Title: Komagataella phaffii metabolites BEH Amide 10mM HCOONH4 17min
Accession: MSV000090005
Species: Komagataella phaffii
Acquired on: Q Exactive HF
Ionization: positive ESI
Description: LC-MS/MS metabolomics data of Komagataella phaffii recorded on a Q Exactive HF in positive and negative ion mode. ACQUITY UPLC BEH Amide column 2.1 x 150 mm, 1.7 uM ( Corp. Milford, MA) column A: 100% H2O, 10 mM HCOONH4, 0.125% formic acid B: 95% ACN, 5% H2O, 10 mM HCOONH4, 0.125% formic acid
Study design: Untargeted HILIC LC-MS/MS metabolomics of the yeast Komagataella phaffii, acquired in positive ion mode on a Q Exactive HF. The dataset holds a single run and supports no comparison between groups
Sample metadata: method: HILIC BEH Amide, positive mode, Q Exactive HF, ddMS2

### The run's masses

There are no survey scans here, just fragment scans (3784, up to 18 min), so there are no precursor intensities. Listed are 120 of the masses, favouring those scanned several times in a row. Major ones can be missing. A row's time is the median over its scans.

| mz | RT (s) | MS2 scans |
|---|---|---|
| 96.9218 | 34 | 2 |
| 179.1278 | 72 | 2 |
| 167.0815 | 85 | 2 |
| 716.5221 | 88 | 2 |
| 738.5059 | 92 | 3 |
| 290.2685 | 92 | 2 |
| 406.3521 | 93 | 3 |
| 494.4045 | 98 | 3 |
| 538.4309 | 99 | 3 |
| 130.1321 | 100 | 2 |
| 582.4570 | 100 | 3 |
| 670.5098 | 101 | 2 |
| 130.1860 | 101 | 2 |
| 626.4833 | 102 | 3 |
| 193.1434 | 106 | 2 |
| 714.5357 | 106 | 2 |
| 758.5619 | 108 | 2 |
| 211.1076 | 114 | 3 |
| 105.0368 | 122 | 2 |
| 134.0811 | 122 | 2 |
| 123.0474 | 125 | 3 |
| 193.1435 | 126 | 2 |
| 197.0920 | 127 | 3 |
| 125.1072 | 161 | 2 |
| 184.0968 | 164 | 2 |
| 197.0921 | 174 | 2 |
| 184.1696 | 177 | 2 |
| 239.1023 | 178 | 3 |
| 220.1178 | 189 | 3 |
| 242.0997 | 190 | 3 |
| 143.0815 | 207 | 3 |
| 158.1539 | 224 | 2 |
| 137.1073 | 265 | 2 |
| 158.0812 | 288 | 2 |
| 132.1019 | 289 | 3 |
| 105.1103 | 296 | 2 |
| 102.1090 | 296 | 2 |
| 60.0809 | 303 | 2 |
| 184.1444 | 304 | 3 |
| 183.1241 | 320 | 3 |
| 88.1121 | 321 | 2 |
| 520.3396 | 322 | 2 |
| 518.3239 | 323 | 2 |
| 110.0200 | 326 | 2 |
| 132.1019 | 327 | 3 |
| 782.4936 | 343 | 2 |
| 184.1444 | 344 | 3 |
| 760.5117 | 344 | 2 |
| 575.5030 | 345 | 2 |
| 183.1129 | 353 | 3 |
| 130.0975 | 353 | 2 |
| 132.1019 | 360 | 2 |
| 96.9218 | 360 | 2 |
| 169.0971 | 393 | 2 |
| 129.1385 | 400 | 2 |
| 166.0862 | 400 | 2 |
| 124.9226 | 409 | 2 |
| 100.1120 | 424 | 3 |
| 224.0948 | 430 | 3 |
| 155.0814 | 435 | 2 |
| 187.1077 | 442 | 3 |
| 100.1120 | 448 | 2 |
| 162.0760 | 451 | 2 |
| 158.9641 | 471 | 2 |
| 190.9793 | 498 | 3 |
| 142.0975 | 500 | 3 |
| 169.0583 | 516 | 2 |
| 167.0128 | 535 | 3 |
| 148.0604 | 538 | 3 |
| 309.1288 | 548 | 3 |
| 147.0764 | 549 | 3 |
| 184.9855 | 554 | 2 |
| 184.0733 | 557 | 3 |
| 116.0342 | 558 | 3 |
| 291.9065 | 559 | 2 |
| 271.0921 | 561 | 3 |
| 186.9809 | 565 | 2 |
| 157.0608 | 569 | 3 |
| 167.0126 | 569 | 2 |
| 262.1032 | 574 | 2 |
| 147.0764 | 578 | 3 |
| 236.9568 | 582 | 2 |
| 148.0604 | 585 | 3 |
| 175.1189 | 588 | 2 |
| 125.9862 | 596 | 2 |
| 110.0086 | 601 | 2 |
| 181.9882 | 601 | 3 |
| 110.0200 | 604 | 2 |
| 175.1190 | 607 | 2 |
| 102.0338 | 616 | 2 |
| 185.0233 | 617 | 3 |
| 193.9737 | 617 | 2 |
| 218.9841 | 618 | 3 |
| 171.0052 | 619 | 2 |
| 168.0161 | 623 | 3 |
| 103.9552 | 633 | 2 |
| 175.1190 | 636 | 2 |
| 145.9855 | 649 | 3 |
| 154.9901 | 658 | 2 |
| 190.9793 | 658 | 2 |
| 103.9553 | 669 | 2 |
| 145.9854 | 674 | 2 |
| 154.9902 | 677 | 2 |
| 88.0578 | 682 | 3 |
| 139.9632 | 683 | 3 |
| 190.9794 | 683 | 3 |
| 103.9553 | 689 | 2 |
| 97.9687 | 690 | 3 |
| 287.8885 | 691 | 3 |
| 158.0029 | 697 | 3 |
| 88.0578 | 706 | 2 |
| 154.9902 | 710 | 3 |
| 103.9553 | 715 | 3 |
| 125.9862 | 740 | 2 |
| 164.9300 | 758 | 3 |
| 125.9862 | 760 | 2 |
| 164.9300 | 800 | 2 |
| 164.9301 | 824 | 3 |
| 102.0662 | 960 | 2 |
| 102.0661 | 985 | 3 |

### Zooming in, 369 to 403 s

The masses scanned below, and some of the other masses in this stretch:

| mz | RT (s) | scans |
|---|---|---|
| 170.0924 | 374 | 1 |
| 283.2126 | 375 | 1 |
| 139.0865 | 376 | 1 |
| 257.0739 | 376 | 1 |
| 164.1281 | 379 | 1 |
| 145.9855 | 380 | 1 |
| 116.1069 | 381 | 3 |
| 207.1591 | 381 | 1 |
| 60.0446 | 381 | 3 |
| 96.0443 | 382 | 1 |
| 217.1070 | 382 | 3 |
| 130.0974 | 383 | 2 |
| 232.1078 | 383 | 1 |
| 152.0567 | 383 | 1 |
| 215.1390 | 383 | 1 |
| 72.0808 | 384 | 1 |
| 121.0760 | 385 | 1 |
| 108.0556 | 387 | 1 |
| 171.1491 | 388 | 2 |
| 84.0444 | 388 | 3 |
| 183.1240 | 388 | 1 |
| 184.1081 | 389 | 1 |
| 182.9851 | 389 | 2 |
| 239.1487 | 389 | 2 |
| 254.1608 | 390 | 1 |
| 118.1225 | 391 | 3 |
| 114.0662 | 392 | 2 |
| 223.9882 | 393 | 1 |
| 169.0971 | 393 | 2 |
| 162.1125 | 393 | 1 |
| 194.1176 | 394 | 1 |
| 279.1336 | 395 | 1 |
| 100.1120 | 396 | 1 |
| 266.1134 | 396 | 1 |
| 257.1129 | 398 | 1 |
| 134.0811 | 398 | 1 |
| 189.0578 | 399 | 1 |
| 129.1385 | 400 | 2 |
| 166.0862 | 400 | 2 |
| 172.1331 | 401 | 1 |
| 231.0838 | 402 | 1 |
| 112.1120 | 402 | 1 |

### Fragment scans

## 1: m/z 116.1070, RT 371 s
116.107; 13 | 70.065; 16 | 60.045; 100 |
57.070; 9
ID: Composition C6H14NO+; not identified further. Confidence 1.00. Likely class: Carboxylic acids and derivatives.
Peaks:
57.070 = C4H9+ (loss of C2H5NO)
60.045 = C2H6NO+ (loss of C4H8)
70.065 = C4H8N+ (loss of C2H6O)
116.107 = C6H14NO+ (precursor)

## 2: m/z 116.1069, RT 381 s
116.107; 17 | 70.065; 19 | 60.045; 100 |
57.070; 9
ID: Composition C6H14NO+; not identified further. Confidence 1.00. Likely class: Carboxylic acids and derivatives.
Peaks:
57.070 = C4H9+ (loss of C2H5NO)
60.045 = C2H6NO+ (loss of C4H8)
70.065 = C4H8N+ (loss of C2H6O)
116.107 = C6H14NO+ (precursor)

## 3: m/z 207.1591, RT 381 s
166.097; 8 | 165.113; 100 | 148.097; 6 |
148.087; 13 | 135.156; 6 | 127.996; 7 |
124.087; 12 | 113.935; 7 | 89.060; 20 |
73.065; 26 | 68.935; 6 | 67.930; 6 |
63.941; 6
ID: C10H23O4+; most likely C10H22O4 as [M+H]+. No structure assigned.

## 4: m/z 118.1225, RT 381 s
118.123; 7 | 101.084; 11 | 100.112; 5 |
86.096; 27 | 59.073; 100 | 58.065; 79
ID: Composition C6H16NO+; not identified further. Confidence 1.00.
Peaks:
58.065 = C3H8N+ (loss of C3H8O)
86.096 = C5H12N+ (loss of CH4O)
100.112 = C6H14N+ (loss of H2O)
118.123 = C6H16NO+ (precursor)

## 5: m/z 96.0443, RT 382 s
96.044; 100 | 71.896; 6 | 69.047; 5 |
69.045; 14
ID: Ion formula probably C5H6NO+.

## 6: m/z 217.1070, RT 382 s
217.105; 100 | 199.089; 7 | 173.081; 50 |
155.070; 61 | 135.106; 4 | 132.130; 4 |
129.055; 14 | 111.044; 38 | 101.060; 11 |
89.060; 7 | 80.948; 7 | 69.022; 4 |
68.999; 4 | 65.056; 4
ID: Candidate ion formulas, none certain: C10H17O5+, score 0.79. Top candidate: [M+H]+ of C10H16O5. Assuming C10H17O5+: assigned product ions: 173.081 C8H13O4+, 155.070 C8H11O3+, 129.055 C6H9O3+, 111.044 C6H7O2+, 101.060 C5H9O2+, 89.060 C4H9O2+.

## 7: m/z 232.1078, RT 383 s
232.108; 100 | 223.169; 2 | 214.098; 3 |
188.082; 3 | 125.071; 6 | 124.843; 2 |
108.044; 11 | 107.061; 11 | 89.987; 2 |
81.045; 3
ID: Composition C12H14N3O2+; not identified further. Confidence 0.97.
Peaks:
81.045 = C4H5N2+
107.061 = C6H7N2+
108.044 = C6H6NO+
125.071 = C6H9N2O+
188.082 = C10H10N3O+ (loss of C2H4O)
214.098 = C12H12N3O+ (loss of H2O)
232.108 = C12H14N3O2+ (precursor)

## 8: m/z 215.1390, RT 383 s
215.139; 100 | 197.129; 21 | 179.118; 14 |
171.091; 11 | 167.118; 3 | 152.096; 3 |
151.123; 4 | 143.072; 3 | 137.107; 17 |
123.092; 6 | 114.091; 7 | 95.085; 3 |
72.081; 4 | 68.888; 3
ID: C10H19N2O3+; most likely C10H18N2O3 as [M+H]+. No structure assigned. Confidence 0.91. Likely class: Fatty Acyls.
Chance of each structure for C10H18N2O3 [M+H]+:
Dethiobiotin, CC1NC(=O)NC1CCCCCC(=O)O: 0.41
CCN=C1CC2OC(CO)C(O)CC2N1: 0.07
something else: 0.52
Peaks:
72.081 = C4H10N+
95.085 = C7H11+
114.091 = C6H12NO+
123.092 = C7H11N2+ (loss of C3H8O3)
137.107 = C8H13N2+ (loss of C2H6O3)
143.072 = C10H9N+•
151.123 = C9H15N2+ (loss of CH2O2 + H2O)
167.118 = C9H15N2O+ (loss of CH4O2)
179.118 = C10H15N2O+ (loss of 2 H2O)
197.129 = C10H17N2O2+ (loss of H2O)
215.139 = C10H19N2O3+ (precursor)

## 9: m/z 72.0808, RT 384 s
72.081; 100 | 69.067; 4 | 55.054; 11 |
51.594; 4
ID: Composition C4H10N+; not identified further. Possibly formed in the source. Confidence 0.98.
Peaks:
55.054 = C4H7+ (loss of NH3)
72.081 = C4H10N+ (precursor)

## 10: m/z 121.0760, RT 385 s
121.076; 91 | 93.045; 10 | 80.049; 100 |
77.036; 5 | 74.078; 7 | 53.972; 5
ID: Composition C7H9N2+; not identified further. Confidence 0.99.
Peaks:
80.049 = C5H6N+ (loss of C2H3N)
93.045 = C5H5N2+ (loss of C2H4)
121.076 = C7H9N2+ (precursor)

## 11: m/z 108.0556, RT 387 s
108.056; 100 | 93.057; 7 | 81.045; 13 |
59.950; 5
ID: C5H6N3+; most likely C5H5N3 as [M+H]+. No structure assigned. Confidence 0.92.
Chance of each structure for C5H5N3 [M+H]+:
2-(1H-imidazol-5-yl)acetonitrile, N#CCc1cnc[nH]1: 0.14
something else: 0.86
Peaks:
81.045 = C4H5N2+ (loss of HCN)
108.056 = C5H6N3+ (precursor)

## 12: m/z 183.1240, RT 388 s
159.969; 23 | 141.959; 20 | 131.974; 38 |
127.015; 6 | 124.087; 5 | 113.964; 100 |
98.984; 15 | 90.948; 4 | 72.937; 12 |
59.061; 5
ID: Composition C8H15N4O+; not identified further. Another ion of the same compound would help confirm this. Some main peaks are unassigned, so the spectrum may be mixed.

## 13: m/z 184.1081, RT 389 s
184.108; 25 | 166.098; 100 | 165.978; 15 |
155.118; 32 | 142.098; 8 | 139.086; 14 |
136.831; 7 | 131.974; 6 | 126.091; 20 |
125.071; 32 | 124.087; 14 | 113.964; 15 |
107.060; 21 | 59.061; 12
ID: C8H14N3O2+; most likely C8H13N3O2 as [M+H]+. No structure assigned. Confidence 0.83.
Peaks:
59.061 = C2H7N2+
107.060 = C6H7N2+ (loss of C2H7NO2)
124.087 = C6H10N3+ (loss of C2H4O2)
125.071 = C6H9N2O+ (loss of C2H5NO)
126.091 = C7H12NO+ (loss of CH2N2O)
139.086 = C7H11N2O+ (loss of CH3NO)
142.098 = C6H12N3O+ (loss of C2H2O)
166.098 = C8H12N3O+ (loss of H2O)
184.108 = C8H14N3O2+ (precursor)

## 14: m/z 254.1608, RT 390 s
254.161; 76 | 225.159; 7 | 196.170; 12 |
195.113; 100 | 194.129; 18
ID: Tentatively Verpacamide A, NC(N)=NCCCC1NC(=O)C2CCCN2C1=O or a related isomer (C11H19N5O2, [M+H]+). Confidence 0.58. Likely class: Carboxylic acids and derivatives.
Peaks:
194.129 = C10H16N3O+ (loss of CH4N2O)
195.113 = C10H15N2O2+ (loss of CH5N3)
254.161 = C11H20N5O2+ (precursor)

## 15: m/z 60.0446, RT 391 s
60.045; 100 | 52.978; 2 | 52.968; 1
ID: Composition C2H6NO+; not identified further. Possibly formed in the source.

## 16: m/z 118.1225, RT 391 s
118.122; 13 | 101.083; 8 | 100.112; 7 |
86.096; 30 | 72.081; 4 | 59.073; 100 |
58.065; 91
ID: Composition C6H16NO+; not identified further. Confidence 1.00.
Peaks:
58.065 = C3H8N+ (loss of C3H8O)
72.081 = C4H10N+ (loss of C2H6O)
86.096 = C5H12N+ (loss of CH4O)
100.112 = C6H14N+ (loss of H2O)
118.122 = C6H16NO+ (precursor)

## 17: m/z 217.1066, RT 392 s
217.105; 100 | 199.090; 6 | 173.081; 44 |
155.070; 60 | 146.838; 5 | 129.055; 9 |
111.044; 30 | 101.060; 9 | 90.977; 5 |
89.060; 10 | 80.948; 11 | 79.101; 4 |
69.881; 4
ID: Candidate ion formulas, none certain: C10H17O5+, score 0.53. Top candidate: [M+H]+ of C10H16O5. Assuming C10H17O5+: fragment formulas: 173.081 C8H13O4+, 155.070 C8H11O3+, 129.055 C6H9O3+, 111.044 C6H7O2+, 101.060 C5H9O2+, 89.060 C4H9O2+.

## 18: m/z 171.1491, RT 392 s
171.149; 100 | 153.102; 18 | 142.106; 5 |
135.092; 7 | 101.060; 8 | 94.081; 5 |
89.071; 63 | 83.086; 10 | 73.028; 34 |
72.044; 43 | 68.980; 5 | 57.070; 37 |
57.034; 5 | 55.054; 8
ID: Tentatively 3-Cyclohexyl-1,1-dimethylurea, CN(C)C(=O)NC1CCCCC1 (C9H18N2O, [M+H]+). This scan alone may not settle the call. Confidence 0.68.
Chance of each structure for C9H18N2O [M+H]+:
3-Cyclohexyl-1,1-dimethylurea, CN(C)C(=O)NC1CCCCC1: 0.68
something else: 0.32
Peaks:
55.054 = C4H7+
57.034 = C3H5O+
57.070 = C4H9+
72.044 = C3H6NO+ (loss of C6H13N)
83.086 = C6H11+ (loss of C3H8N2O)
89.071 = C3H9N2O+ (loss of C6H10)
171.149 = C9H19N2O+ (precursor)

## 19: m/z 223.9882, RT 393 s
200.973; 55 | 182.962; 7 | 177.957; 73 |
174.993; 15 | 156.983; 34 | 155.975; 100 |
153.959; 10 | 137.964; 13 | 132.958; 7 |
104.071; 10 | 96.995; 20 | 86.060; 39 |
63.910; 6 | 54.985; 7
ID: Likely inorganic or metal-containing ion. Confidence 0.80.

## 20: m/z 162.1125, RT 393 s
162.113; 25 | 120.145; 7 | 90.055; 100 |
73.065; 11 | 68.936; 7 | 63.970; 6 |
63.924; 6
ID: Composition C7H16NO3+; not identified further. Confidence 0.99. Likely class: Carboxylic acids and derivatives.
Peaks:
73.065 = C4H9O+ (loss of C3H7NO2)
90.055 = C3H8NO2+ (loss of C4H8O)
162.113 = C7H16NO3+ (precursor)

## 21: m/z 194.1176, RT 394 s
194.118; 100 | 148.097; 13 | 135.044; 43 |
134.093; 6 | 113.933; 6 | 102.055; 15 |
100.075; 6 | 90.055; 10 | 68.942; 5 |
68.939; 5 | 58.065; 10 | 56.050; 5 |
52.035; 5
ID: C11H16NO2+; most likely C11H15NO2 as [M+H]+. No structure assigned. Confidence 0.95.
Chance of each structure for C11H15NO2 [M+H]+:
1,3-Benzodioxolylbutanamine, CCC(N)Cc1ccc2c(c1)OCO2: 0.10
CCC(N)Cc1ccc2cc1OCO2: 0.06
CNC(C)Cc1cccc(C(=O)O)c1 (in silico): 0.04
something else: 0.80
Peaks:
56.050 = C3H6N+
58.065 = C3H8N+
90.055 = C3H8NO2+
100.075 = C5H10NO+ (loss of C6H6O)
102.055 = C4H8NO2+ (loss of C7H8)
135.044 = C8H7O2+ (loss of C3H9N)
194.118 = C11H16NO2+ (precursor)

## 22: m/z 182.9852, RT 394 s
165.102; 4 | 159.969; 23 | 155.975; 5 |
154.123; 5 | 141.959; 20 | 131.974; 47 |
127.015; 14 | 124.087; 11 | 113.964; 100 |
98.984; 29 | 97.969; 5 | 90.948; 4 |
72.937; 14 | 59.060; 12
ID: Likely inorganic or metal-containing ion. Confidence 0.80.

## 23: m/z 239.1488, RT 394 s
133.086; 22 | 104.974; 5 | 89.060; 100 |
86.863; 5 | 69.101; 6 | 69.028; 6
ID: Likely pentaethylene glycol, OCCOCCOCCOCCOCCO (C10H22O6, [M+H]+). Confidence 0.76.
Chance of each structure for C10H22O6 [M+H]+:
pentaethylene glycol, OCCOCCOCCOCCOCCO: 0.76
something else: 0.24
Peaks:
89.060 = C4H9O2+
133.086 = C6H13O3+

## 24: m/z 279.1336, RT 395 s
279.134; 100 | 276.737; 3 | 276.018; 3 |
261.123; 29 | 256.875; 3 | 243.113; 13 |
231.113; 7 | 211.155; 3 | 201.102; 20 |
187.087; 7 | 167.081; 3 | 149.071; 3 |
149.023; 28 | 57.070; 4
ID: Ion C14H19N2O4+; neutral C14H18N2O4, RDBE 7; structure open.
Peaks:
57.070 = C4H9+
149.023 = C8H5O3+
149.071 = C8H9N2O+
167.081 = C8H11N2O2+
187.087 = C11H11N2O+ (loss of C3H8O3)
201.102 = C12H13N2O+ (loss of C2H6O3)
231.113 = C13H15N2O2+ (loss of CH4O2)
243.113 = C14H15N2O2+ (loss of 2 H2O)
261.123 = C14H17N2O3+ (loss of H2O)
279.134 = C14H19N2O4+ (precursor)

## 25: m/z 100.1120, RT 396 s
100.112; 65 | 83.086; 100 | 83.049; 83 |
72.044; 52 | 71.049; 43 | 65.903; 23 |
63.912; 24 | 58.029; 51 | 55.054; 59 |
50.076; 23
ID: Composition C6H14N+; not identified further. Another ion of the same compound would help confirm this.

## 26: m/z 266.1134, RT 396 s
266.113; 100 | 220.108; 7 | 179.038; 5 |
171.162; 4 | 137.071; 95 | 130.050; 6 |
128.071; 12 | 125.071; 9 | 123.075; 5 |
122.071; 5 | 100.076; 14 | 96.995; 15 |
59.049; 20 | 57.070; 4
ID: C12H16N3O4+; most likely C12H15N3O4 as [M+H]+. No structure assigned. Confidence 0.70.
Chance of each structure for C12H15N3O4 [M+H]+:
Agaritinal, NC(CCC(=O)NNc1ccc(C=O)cc1)C(=O)O: 0.11
NC(=O)c1ccc(NC(=O)CCC(N)C(=O)O)cc1 (in silico): 0.10
NC(=O)c1cccc(NC(=O)CCC(N)C(=O)O)c1 (in silico): 0.04
something else: 0.75
Peaks:
57.070 = C4H9+
59.049 = C3H7O+
100.076 = C5H10NO+
122.071 = C6H8N3+
125.071 = C6H9N2O+
128.071 = C6H10NO2+
130.050 = C5H8NO3+
137.071 = C7H9N2O+
220.108 = C11H14N3O2+ (loss of CH2O2)
266.113 = C12H16N3O4+ (precursor)

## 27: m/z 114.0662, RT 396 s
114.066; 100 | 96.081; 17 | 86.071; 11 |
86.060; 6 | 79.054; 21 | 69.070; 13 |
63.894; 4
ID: Composition C4H8N3O+; not identified further. This scan alone may not settle the call.

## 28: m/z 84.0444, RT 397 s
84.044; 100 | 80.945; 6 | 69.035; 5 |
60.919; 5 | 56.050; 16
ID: C4H6NO+; most likely C4H5NO as [M+H]+. No structure assigned.

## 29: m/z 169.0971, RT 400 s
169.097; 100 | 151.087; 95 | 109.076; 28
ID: C8H13N2O2+; most likely C8H12N2O2 as [M+H]+. No structure assigned. Confidence 1.00. Likely class: Azoles.
Peaks:
109.076 = C6H9N2+ (loss of C2H4O2)
151.087 = C8H11N2O+ (loss of H2O)
169.097 = C8H13N2O2+ (precursor)

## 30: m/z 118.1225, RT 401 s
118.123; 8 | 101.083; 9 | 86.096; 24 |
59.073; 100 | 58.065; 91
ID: C6H16NO+; most likely C6H15NO as [M+H]+. No structure assigned. Confidence 0.79.
Chance of each structure for C6H16NO [M]+:
2-methylcholine, CC(O)C[N+](C)(C)C: 0.12
3-hydroxypropyl(trimethyl)azanium, C[N+](C)(C)CCCO: 0.04
something else: 0.84
Peaks:
58.065 = C3H8N+ (loss of C3H8O)
86.096 = C5H12N+ (loss of CH4O)
118.123 = C6H16NO+ (precursor)

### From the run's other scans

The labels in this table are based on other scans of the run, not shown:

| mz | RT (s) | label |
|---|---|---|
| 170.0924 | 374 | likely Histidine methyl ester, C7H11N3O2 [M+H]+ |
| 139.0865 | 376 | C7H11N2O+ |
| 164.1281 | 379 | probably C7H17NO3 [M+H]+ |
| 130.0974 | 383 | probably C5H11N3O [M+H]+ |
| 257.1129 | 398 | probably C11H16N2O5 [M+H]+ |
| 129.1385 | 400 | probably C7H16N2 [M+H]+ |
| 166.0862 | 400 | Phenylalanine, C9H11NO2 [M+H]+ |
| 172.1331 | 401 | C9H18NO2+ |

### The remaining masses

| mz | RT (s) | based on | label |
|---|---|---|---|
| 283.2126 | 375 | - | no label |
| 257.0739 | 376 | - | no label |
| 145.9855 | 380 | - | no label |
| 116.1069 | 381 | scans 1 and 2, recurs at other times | C6H14NO+ (perhaps background, or a peak's tail) |
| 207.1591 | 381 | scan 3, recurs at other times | probably C10H22O4 [M+H]+ (perhaps background, or a peak's tail) |
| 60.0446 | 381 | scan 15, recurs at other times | probably C2H6NO+ (perhaps background, or a peak's tail) |
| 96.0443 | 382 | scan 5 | tentatively C5H6NO+ |
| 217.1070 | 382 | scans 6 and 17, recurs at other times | no label (perhaps background, or a peak's tail) |
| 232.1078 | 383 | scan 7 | C12H14N3O2+ |
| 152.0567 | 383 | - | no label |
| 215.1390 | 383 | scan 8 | probably C10H18N2O3 [M+H]+ |
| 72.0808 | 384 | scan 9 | probably C4H10N+ |
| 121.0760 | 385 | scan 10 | C7H9N2+ |
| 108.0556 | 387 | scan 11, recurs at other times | probably C5H5N3 [M+H]+ (perhaps background, or a peak's tail) |
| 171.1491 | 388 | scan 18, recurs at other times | tentatively 3-Cyclohexyl-1,1-dimethylurea, C9H18N2O [M+H]+ (perhaps background, or a peak's tail) |
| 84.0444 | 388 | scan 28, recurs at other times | probably C4H5NO [M+H]+ (perhaps background, or a peak's tail) |
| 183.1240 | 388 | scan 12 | probably C8H15N4O+ (the spectrum may be mixed) |
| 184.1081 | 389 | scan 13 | probably C8H13N3O2 [M+H]+ |
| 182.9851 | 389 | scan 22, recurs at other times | probably an inorganic or metal-containing ion (perhaps background, or a peak's tail) |
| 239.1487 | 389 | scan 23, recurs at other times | likely pentaethylene glycol, C10H22O6 [M+H]+, usually a lab contaminant (perhaps background, or a peak's tail) |
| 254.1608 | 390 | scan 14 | tentatively Verpacamide A or an isomer, C11H19N5O2 [M+H]+ |
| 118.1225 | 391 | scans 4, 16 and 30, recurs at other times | probably C6H15NO [M+H]+ (perhaps background, or a peak's tail) |
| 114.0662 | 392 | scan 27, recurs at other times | probably C4H8N3O+ (perhaps background, or a peak's tail) |
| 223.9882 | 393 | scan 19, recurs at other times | probably an inorganic or metal-containing ion (perhaps background, or a peak's tail) |
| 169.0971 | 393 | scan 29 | probably C8H12N2O2 [M+H]+ |
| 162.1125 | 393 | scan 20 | C7H16NO3+ |
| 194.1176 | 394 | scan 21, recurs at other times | probably C11H15NO2 [M+H]+ (perhaps background, or a peak's tail) |
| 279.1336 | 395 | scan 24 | C14H19N2O4+ |
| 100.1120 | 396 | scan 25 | probably C6H14N+ |
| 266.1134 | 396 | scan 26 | probably C12H15N3O4 [M+H]+ |
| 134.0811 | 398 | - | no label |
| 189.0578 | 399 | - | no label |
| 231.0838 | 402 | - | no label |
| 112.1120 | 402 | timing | probably [M+H-NH3]+ of the molecule that gives 129.1385 (C7H16N2) |

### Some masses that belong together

- At 400 s, 2 masses probably come from one molecule, C7H16N2: 129.1385 [M+H]+ and 112.1120 [M+H-NH3]+.